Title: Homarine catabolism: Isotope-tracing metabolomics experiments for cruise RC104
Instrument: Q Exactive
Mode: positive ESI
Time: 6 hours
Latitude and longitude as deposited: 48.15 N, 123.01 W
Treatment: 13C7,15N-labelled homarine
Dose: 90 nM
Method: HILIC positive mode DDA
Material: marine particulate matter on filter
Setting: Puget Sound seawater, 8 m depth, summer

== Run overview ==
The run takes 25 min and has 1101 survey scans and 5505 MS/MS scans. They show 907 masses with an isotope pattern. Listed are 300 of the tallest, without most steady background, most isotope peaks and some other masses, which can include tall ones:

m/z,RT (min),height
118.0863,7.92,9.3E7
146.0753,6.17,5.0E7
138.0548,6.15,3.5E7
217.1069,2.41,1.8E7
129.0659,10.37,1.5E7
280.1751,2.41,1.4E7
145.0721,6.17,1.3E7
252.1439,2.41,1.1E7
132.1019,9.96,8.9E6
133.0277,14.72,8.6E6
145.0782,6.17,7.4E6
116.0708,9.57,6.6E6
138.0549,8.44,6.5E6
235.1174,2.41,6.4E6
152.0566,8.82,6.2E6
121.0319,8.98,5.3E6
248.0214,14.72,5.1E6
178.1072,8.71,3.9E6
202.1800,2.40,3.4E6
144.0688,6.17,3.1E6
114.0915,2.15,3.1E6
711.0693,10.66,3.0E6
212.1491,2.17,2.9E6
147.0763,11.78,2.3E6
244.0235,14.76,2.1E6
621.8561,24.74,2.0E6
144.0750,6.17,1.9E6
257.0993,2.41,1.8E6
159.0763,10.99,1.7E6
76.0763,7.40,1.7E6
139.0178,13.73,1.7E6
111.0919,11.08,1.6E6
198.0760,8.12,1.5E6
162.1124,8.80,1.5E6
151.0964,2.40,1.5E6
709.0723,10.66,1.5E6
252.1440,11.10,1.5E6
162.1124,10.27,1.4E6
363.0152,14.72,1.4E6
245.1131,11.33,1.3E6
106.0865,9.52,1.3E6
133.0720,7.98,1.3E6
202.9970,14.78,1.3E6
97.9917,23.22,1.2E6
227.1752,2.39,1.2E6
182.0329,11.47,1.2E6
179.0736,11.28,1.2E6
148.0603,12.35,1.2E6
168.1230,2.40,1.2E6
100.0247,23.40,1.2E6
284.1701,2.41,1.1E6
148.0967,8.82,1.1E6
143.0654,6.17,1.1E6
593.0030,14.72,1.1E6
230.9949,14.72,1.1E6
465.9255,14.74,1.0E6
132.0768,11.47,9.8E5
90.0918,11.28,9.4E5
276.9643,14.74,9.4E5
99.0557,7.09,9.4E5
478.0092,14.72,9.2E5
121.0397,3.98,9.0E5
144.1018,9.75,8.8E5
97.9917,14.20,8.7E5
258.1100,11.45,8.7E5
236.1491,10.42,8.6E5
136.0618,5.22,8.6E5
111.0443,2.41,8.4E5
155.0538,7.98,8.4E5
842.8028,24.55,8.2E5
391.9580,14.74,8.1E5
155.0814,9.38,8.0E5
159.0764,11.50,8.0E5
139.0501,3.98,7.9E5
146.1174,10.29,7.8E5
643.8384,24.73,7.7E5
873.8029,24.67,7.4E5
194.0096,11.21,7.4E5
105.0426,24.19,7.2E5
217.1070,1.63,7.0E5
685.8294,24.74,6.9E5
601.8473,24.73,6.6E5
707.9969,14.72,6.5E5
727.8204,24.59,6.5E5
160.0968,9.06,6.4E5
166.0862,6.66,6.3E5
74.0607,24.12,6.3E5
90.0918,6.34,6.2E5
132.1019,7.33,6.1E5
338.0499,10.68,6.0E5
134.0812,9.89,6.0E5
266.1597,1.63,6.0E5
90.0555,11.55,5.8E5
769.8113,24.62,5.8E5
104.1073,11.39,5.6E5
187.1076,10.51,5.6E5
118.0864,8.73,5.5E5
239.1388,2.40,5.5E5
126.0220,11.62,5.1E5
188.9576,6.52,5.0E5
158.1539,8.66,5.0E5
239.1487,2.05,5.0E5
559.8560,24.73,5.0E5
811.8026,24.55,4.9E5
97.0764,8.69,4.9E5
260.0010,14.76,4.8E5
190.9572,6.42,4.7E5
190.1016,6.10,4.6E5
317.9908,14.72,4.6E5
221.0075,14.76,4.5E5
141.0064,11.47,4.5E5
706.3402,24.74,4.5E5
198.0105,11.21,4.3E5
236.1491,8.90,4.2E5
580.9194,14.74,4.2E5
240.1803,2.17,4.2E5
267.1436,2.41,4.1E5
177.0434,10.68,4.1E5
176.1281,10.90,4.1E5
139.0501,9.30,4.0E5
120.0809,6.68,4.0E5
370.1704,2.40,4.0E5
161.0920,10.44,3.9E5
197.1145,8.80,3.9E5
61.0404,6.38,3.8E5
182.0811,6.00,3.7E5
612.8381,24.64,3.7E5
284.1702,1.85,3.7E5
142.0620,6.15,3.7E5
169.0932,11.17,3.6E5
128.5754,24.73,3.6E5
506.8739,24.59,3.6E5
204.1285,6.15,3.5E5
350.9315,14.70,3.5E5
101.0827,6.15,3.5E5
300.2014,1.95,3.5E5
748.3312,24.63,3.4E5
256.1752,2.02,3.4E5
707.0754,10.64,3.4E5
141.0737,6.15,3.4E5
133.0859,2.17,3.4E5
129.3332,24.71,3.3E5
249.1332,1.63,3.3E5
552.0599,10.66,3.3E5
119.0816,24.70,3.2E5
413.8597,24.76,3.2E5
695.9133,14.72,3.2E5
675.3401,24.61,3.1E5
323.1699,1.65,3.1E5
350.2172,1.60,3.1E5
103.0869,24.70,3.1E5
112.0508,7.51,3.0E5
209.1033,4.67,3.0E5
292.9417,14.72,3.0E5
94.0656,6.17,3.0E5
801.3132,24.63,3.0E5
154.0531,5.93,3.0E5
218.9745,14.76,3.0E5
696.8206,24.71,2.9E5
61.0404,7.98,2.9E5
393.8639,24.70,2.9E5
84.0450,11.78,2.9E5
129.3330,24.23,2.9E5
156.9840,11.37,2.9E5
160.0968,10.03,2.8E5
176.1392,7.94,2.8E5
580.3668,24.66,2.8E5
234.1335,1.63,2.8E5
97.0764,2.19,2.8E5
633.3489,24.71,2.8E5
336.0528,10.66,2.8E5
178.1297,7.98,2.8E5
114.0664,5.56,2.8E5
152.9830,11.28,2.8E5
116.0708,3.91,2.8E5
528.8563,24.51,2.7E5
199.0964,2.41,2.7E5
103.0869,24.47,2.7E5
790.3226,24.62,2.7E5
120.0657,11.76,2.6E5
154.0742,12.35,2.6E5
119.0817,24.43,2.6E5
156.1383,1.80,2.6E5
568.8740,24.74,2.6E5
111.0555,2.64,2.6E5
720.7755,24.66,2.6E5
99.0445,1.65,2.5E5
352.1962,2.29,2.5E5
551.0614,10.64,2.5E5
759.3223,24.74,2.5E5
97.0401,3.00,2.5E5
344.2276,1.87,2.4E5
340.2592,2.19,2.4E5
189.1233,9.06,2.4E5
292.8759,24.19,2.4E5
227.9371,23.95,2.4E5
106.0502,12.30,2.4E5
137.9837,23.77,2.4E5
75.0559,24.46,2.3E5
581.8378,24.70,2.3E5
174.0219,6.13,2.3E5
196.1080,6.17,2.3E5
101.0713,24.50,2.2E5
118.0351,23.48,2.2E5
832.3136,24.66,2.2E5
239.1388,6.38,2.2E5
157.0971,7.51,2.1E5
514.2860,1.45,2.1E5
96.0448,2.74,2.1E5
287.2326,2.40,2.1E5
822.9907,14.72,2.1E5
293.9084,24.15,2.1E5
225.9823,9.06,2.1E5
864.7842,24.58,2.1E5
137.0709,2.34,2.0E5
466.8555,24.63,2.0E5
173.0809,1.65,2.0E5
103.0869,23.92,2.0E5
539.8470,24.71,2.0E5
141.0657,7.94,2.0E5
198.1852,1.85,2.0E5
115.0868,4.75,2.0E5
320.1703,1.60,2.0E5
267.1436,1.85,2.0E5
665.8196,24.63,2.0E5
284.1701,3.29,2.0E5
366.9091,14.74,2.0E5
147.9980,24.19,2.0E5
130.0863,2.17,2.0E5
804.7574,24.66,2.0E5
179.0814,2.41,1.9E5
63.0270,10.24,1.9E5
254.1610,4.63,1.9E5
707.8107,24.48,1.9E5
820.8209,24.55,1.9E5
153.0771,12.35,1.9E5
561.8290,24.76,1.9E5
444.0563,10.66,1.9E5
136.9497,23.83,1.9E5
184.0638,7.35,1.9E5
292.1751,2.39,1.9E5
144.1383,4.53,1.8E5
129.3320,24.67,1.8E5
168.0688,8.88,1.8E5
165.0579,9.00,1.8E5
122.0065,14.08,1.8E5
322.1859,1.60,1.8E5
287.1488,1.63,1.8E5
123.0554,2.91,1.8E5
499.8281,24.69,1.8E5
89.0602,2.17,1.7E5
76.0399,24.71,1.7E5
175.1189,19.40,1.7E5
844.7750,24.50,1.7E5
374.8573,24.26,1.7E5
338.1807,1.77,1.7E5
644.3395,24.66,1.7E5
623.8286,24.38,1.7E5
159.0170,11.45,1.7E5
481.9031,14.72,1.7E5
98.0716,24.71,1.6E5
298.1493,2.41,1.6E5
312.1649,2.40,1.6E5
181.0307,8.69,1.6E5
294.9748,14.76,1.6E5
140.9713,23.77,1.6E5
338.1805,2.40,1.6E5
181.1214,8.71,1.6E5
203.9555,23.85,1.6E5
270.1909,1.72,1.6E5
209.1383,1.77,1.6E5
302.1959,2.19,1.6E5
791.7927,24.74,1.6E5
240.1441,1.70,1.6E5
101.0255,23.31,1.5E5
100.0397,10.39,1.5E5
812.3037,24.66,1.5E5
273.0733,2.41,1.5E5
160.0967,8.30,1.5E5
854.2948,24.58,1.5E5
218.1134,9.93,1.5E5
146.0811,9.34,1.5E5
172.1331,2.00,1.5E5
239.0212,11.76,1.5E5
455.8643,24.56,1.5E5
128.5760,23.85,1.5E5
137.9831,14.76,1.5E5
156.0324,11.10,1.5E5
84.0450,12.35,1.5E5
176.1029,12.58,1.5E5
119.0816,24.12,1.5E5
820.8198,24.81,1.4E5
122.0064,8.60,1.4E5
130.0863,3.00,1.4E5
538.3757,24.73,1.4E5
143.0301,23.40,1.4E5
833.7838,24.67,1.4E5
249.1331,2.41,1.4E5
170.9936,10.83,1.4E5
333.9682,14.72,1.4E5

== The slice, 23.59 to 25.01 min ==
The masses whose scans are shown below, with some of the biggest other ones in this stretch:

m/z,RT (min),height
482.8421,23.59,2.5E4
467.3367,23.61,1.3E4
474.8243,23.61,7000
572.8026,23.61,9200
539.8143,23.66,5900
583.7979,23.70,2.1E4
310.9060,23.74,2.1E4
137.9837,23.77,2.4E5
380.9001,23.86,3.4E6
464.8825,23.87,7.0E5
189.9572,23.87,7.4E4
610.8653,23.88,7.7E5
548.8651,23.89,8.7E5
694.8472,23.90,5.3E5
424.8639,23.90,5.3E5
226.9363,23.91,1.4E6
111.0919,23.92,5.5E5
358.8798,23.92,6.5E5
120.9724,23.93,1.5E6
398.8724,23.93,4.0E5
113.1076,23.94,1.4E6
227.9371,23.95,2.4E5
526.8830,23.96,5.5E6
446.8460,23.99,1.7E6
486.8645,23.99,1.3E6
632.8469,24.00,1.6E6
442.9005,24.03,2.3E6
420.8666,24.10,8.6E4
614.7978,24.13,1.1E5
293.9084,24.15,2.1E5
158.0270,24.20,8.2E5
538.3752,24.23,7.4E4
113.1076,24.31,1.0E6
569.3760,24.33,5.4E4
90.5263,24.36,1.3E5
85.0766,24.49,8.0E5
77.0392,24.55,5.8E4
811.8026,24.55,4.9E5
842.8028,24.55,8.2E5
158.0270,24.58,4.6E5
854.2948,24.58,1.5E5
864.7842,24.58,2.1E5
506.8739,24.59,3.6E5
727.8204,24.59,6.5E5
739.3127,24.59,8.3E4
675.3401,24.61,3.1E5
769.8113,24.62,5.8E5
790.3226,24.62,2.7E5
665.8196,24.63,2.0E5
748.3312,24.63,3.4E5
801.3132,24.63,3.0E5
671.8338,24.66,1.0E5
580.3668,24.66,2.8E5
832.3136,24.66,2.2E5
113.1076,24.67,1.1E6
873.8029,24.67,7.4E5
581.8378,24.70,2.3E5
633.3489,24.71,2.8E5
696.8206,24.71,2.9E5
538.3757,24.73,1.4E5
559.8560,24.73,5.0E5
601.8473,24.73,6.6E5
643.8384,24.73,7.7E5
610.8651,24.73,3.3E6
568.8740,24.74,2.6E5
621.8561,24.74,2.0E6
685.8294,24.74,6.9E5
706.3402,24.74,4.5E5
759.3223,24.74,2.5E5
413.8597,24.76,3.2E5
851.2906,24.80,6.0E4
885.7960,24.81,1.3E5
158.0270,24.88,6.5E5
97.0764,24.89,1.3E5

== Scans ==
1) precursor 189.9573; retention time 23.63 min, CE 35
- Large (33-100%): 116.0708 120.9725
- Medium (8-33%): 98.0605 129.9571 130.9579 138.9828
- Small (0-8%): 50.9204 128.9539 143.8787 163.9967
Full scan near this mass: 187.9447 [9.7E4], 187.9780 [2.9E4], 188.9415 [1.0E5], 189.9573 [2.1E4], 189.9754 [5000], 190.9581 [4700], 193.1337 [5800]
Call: Reads as inorganic or metal-containing ion.

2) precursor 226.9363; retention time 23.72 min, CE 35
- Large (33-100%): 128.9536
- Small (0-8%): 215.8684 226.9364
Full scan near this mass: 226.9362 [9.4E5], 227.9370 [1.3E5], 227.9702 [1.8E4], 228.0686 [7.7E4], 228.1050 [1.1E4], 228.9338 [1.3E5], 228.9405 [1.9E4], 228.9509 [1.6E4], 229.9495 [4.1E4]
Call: Reads as inorganic or metal-containing ion. This scan alone may not settle the call.

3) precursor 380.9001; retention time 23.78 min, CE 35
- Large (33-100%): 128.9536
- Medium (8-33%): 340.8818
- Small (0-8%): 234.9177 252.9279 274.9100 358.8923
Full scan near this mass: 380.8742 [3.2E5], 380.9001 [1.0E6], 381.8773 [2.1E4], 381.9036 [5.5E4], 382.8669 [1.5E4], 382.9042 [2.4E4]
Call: Reads as inorganic or metal-containing ion.

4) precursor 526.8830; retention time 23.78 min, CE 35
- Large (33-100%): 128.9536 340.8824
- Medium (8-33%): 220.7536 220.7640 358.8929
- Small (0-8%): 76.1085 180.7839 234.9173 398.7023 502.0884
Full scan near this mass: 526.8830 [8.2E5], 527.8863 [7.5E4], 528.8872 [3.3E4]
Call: Reads as inorganic or metal-containing ion.

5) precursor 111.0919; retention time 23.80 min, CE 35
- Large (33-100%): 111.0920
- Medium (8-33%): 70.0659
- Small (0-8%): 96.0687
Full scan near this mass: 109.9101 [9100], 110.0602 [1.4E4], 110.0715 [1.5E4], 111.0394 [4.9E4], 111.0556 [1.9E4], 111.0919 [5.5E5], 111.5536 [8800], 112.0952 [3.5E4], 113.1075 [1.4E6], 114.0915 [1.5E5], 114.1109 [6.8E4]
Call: Ion formula C6H11N2+; adduct and structure open.
Peaks: 70.0659 C4H8N+; 111.0920 C6H11N2+ (precursor)

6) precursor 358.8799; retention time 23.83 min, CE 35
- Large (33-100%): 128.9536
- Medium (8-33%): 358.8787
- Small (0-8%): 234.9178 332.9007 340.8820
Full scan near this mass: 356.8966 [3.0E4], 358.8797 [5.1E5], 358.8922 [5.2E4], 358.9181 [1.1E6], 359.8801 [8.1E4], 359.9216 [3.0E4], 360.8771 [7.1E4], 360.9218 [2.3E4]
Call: Reads as inorganic or metal-containing ion. The spectrum may be mixed.

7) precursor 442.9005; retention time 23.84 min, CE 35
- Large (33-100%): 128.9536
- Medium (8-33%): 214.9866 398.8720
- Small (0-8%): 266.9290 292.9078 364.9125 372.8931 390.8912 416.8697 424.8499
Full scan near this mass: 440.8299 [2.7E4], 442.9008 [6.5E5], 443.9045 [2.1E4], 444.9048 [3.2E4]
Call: Reads as inorganic or metal-containing ion.

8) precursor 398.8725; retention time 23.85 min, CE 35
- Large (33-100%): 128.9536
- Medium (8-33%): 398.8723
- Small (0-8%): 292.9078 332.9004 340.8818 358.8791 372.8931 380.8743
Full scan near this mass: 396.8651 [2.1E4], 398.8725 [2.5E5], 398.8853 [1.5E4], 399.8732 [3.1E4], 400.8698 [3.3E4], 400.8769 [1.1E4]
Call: Reads as inorganic or metal-containing ion.

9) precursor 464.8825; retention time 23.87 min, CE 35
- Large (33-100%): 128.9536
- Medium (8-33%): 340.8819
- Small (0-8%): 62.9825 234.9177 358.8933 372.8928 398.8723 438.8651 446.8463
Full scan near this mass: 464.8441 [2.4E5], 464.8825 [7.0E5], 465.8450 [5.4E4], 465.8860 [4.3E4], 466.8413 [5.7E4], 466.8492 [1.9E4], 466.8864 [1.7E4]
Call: Reads as inorganic or metal-containing ion.

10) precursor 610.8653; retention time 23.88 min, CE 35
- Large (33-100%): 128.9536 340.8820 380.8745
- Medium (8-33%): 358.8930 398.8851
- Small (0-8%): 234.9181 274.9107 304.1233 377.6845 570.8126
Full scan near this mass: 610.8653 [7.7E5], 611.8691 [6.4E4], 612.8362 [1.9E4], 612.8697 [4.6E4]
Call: Reads as inorganic or metal-containing ion.

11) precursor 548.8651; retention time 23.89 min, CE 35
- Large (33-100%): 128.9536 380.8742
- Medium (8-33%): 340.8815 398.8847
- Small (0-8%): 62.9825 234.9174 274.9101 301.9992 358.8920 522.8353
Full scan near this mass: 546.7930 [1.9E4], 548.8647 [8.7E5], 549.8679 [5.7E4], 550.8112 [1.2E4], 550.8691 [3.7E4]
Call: Reads as inorganic or metal-containing ion.

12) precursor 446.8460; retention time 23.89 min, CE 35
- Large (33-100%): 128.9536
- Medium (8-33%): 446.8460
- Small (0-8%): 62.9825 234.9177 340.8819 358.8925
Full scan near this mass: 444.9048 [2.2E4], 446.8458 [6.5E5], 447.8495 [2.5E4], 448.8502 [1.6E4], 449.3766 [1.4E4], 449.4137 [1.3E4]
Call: Reads as inorganic or metal-containing ion.

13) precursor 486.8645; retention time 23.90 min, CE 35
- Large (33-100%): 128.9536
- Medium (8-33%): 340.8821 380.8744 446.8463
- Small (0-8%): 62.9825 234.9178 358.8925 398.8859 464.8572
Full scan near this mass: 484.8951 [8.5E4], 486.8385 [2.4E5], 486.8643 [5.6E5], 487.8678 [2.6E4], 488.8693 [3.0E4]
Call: Reads as inorganic or metal-containing ion.

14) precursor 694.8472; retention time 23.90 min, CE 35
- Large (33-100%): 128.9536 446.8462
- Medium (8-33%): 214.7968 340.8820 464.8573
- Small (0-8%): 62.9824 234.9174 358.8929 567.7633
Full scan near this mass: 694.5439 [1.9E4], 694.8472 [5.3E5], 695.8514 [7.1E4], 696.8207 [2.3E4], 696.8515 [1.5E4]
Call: Reads as inorganic or metal-containing ion.

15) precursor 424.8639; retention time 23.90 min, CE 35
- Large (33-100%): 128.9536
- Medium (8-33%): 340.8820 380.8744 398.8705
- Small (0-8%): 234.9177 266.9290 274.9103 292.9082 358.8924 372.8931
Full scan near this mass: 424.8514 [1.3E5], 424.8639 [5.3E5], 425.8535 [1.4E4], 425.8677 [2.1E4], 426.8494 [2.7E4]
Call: Reads as inorganic or metal-containing ion.

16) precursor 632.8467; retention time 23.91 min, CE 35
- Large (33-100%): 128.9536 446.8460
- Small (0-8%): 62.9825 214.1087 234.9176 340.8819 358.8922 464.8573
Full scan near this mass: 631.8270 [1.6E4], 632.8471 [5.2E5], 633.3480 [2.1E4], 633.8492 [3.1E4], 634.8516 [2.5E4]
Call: Reads as inorganic or metal-containing ion.

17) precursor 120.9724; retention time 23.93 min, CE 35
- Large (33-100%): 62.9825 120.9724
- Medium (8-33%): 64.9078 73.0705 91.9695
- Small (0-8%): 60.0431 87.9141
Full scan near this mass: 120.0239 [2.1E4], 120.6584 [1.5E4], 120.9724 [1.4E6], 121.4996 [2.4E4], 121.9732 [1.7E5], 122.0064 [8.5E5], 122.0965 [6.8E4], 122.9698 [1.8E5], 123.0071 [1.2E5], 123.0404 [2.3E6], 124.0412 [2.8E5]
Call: Reads as inorganic or metal-containing ion.

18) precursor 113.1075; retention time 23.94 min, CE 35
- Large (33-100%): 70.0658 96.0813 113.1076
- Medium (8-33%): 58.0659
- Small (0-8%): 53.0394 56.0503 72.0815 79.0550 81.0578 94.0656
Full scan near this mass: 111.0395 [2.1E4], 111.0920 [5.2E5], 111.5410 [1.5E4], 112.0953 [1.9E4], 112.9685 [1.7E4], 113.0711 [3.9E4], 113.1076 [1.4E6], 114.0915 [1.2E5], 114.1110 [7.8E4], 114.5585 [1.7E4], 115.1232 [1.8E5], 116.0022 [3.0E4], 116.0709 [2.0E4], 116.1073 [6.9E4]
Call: Likely formula C6H12N2 ([M+H]+, ion C6H13N2+).
Peaks: 58.0659 C3H8N+; 70.0658 C4H8N+; 72.0815 C4H10N+; 96.0813 C6H10N+; 113.1076 C6H13N2+ (precursor)

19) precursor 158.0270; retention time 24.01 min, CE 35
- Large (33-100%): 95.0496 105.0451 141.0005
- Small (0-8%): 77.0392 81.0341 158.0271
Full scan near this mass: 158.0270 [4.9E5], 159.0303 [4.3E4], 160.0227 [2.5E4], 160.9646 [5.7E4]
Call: [M+H]+ of Benzenesulfonamide (C6H7NO2S); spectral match. c1ccc(S(=N)(=O)O)cc1.
Peaks: 77.0392 C6H5+ phenyl; 81.0341 C5H5O+; 95.0496 C6H7O+; 141.0005 C6H5O2S+; 158.0271 C6H8NO2S+ (precursor)

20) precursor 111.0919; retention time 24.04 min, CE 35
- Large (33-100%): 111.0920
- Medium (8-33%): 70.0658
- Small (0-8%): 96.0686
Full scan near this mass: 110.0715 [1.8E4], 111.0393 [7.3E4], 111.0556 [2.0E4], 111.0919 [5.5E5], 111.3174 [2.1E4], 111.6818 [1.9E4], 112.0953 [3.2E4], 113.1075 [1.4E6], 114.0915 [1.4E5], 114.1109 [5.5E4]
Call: Ion formula C6H11N2+; adduct and structure open.
Peaks: 70.0658 C4H8N+; 111.0920 C6H11N2+ (precursor)

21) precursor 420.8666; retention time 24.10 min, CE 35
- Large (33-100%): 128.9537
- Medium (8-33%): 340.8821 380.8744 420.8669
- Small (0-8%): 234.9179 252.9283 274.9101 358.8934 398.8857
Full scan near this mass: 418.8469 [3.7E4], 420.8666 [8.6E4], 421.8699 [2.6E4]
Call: Reads as inorganic or metal-containing ion.

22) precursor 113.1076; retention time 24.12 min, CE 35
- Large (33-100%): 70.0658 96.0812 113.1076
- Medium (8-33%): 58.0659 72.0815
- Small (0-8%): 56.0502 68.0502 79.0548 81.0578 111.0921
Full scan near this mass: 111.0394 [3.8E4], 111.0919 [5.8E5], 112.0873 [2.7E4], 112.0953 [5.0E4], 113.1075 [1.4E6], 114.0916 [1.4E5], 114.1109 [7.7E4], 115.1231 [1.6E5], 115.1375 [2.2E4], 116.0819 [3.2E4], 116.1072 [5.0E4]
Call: Likely formula C6H12N2 ([M+H]+, ion C6H13N2+).
Peaks: 56.0502 C3H6N+; 58.0659 C3H8N+; 70.0658 C4H8N+; 72.0815 C4H10N+; 96.0812 C6H10N+; 113.1076 C6H13N2+ (precursor)

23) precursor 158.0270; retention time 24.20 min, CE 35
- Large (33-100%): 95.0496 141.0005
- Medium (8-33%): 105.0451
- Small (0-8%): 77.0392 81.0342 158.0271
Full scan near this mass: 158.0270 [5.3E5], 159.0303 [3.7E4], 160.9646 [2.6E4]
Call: Level 2: Benzenesulfonamide | C6H7NO2S | [M+H]+ | N=S(=O)(O)c1ccccc1.
Peaks: 77.0392 C6H5+ phenyl; 81.0342 C5H5O+; 95.0496 C6H7O+; 141.0005 C6H5O2S+; 158.0271 C6H8NO2S+ (precursor)

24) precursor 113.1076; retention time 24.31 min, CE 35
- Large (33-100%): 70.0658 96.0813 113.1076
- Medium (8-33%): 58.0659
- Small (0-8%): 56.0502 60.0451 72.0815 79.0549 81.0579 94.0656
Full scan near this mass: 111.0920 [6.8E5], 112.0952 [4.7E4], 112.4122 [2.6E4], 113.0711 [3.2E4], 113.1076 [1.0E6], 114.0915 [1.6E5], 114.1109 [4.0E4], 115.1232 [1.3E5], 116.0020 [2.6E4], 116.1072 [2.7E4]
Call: Likely formula C6H12N2 ([M+H]+, ion C6H13N2+).
Peaks: 58.0659 C3H8N+; 70.0658 C4H8N+; 72.0815 C4H10N+; 96.0813 C6H10N+; 113.1076 C6H13N2+ (precursor)

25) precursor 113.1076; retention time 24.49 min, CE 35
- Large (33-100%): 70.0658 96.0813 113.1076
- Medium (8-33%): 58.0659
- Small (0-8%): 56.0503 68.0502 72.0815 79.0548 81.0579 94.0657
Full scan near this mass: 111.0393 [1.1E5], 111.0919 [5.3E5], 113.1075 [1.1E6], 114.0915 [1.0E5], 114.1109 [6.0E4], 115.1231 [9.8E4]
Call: Likely formula C6H12N2 ([M+H]+, ion C6H13N2+).
Peaks: 56.0503 C3H6N+; 58.0659 C3H8N+; 70.0658 C4H8N+; 72.0815 C4H10N+; 96.0813 C6H10N+; 113.1076 C6H13N2+ (precursor)

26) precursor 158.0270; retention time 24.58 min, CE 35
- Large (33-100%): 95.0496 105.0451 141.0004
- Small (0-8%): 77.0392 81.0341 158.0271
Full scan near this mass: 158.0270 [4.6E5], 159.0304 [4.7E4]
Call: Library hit: Benzenesulfonamide; C6H7NO2S; [M+H]+; N=S(=O)(O)c1ccccc1.
Peaks: 77.0392 C6H5+ phenyl; 81.0341 C5H5O+; 95.0496 C6H7O+; 141.0004 C6H5O2S+; 158.0271 C6H8NO2S+ (precursor)

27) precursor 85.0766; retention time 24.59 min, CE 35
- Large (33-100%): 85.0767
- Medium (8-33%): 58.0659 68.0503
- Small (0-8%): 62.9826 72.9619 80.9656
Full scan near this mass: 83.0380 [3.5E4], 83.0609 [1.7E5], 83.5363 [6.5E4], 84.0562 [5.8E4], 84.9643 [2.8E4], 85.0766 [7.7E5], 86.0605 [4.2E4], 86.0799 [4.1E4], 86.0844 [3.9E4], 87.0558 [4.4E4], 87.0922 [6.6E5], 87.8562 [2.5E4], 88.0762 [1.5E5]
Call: Ion formula probably C4H9N2+.
Peaks: 58.0659 C3H8N+; 68.0503 C4H6N+; 85.0767 C4H9N2+ (precursor)

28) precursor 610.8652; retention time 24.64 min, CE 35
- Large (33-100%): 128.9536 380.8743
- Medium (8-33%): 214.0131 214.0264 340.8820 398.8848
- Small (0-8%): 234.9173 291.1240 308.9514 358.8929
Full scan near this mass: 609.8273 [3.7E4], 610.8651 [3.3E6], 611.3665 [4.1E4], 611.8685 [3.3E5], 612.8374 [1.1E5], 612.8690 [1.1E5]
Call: Reads as inorganic or metal-containing ion.

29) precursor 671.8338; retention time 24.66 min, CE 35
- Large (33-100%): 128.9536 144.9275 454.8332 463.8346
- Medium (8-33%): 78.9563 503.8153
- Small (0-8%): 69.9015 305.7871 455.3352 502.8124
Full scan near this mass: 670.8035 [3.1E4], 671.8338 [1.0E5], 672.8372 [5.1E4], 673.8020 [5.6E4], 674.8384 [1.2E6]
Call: Reads as inorganic or metal-containing ion.

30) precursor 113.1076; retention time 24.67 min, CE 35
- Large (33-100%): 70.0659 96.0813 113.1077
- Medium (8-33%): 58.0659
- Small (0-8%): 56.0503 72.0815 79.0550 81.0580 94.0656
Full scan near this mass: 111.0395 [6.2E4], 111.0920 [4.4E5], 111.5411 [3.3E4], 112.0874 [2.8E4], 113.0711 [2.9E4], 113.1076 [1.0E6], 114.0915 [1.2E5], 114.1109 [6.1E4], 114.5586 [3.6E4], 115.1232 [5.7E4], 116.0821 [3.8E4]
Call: Likely formula C6H12N2 ([M+H]+, ion C6H13N2+).
Peaks: 56.0503 C3H6N+; 58.0659 C3H8N+; 70.0659 C4H8N+; 72.0815 C4H10N+; 96.0813 C6H10N+; 113.1077 C6H13N2+ (precursor)

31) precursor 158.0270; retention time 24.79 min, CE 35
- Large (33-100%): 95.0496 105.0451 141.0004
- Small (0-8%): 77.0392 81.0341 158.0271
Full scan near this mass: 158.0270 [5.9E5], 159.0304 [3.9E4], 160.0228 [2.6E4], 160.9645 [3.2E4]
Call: [M+H]+, C6H7NO2S, N=S(=O)(O)c1ccccc1, Benzenesulfonamide [level 2].
Peaks: 77.0392 C6H5+ phenyl; 81.0341 C5H5O+; 95.0496 C6H7O+; 141.0004 C6H5O2S+; 158.0271 C6H8NO2S+ (precursor)

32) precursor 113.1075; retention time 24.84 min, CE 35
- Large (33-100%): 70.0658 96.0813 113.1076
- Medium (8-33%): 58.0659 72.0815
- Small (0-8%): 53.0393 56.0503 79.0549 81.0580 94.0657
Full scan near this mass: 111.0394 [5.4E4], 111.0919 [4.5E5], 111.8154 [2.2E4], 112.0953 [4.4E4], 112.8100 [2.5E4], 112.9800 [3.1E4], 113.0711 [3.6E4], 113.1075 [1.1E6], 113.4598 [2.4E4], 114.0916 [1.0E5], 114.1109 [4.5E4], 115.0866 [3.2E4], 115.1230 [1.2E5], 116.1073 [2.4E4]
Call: Likely formula C6H12N2 ([M+H]+, ion C6H13N2+).
Peaks: 56.0503 C3H6N+; 58.0659 C3H8N+; 70.0658 C4H8N+; 72.0815 C4H10N+; 96.0813 C6H10N+; 113.1076 C6H13N2+ (precursor)

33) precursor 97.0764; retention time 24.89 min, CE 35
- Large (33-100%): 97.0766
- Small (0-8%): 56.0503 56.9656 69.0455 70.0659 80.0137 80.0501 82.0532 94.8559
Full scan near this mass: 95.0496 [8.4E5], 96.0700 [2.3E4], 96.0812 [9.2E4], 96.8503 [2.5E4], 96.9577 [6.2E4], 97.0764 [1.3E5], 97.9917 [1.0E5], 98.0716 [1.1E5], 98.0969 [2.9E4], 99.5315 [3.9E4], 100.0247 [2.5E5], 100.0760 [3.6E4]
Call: Ion formula C5H9N2+; adduct and structure open.
Peaks: 56.0503 C3H6N+; 69.0455 C3H5N2+; 70.0659 C4H8N+; 80.0501 C5H6N+; 97.0766 C5H9N2+ (precursor)

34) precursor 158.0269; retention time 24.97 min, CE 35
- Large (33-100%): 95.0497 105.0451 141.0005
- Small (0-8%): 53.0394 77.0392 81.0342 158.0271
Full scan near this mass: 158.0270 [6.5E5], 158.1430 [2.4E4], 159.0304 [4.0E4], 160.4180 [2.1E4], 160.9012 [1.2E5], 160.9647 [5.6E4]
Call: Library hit: Benzenesulfonamide; C6H7NO2S; [M+H]+; N=S(=O)(O)c1ccccc1.
Peaks: 53.0394 C4H5+; 77.0392 C6H5+ phenyl; 81.0342 C5H5O+; 95.0497 C6H7O+; 141.0005 C6H5O2S+; 158.0271 C6H8NO2S+ (precursor)

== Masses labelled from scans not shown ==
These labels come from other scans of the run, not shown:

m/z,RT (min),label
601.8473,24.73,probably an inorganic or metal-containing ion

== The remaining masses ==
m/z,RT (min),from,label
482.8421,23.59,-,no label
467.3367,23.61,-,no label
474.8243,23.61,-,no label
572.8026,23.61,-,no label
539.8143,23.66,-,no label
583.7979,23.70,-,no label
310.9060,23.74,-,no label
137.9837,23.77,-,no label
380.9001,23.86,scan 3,probably an inorganic or metal-containing ion
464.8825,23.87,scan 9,probably an inorganic or metal-containing ion
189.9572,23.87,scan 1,probably an inorganic or metal-containing ion
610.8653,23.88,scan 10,probably an inorganic or metal-containing ion
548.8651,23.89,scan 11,probably an inorganic or metal-containing ion
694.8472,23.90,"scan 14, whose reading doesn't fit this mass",no label
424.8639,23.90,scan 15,probably an inorganic or metal-containing ion
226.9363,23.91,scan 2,probably an inorganic or metal-containing ion
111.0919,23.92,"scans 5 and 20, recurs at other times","C6H11N2+ (perhaps background, or a peak's tail)"
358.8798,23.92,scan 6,probably an inorganic or metal-containing ion
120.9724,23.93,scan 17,probably an inorganic or metal-containing ion
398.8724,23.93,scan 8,probably an inorganic or metal-containing ion
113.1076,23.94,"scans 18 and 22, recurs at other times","probably C6H12N2 [M+H]+ (perhaps background, or a peak's tail)"
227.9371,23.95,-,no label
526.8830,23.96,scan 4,probably an inorganic or metal-containing ion
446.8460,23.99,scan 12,probably an inorganic or metal-containing ion
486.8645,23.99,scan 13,probably an inorganic or metal-containing ion
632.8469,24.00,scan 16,probably an inorganic or metal-containing ion
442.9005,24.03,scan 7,probably an inorganic or metal-containing ion
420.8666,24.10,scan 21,probably an inorganic or metal-containing ion
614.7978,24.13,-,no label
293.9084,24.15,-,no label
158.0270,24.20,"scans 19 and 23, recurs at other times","putatively Benzenesulfonamide, C6H7NO2S [M+H]+ (perhaps background, or a peak's tail)"
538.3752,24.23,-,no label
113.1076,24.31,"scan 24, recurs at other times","probably C6H12N2 [M+H]+ (perhaps background, or a peak's tail)"
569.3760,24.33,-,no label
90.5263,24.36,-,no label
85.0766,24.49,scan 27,tentatively C4H9N2+
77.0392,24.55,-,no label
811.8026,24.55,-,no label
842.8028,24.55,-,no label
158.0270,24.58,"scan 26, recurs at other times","putatively Benzenesulfonamide, C6H7NO2S [M+H]+ (perhaps background, or a peak's tail)"
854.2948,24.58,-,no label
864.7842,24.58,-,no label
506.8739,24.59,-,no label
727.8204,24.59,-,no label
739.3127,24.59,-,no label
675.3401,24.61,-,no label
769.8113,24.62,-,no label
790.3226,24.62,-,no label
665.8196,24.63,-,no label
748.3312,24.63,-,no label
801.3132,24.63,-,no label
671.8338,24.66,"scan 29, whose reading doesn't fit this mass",no label
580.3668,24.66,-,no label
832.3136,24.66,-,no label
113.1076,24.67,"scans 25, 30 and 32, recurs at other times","probably C6H12N2 [M+H]+ (perhaps background, or a peak's tail)"
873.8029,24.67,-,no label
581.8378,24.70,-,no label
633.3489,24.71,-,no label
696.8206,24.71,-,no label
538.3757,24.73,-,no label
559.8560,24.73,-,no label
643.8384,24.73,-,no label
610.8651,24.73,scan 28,probably an inorganic or metal-containing ion
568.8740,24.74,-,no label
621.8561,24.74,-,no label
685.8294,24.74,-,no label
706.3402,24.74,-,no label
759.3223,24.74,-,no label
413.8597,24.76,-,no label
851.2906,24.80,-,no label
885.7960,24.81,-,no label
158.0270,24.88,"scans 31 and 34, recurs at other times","putatively Benzenesulfonamide, C6H7NO2S [M+H]+ (perhaps background, or a peak's tail)"
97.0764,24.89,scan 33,C5H9N2+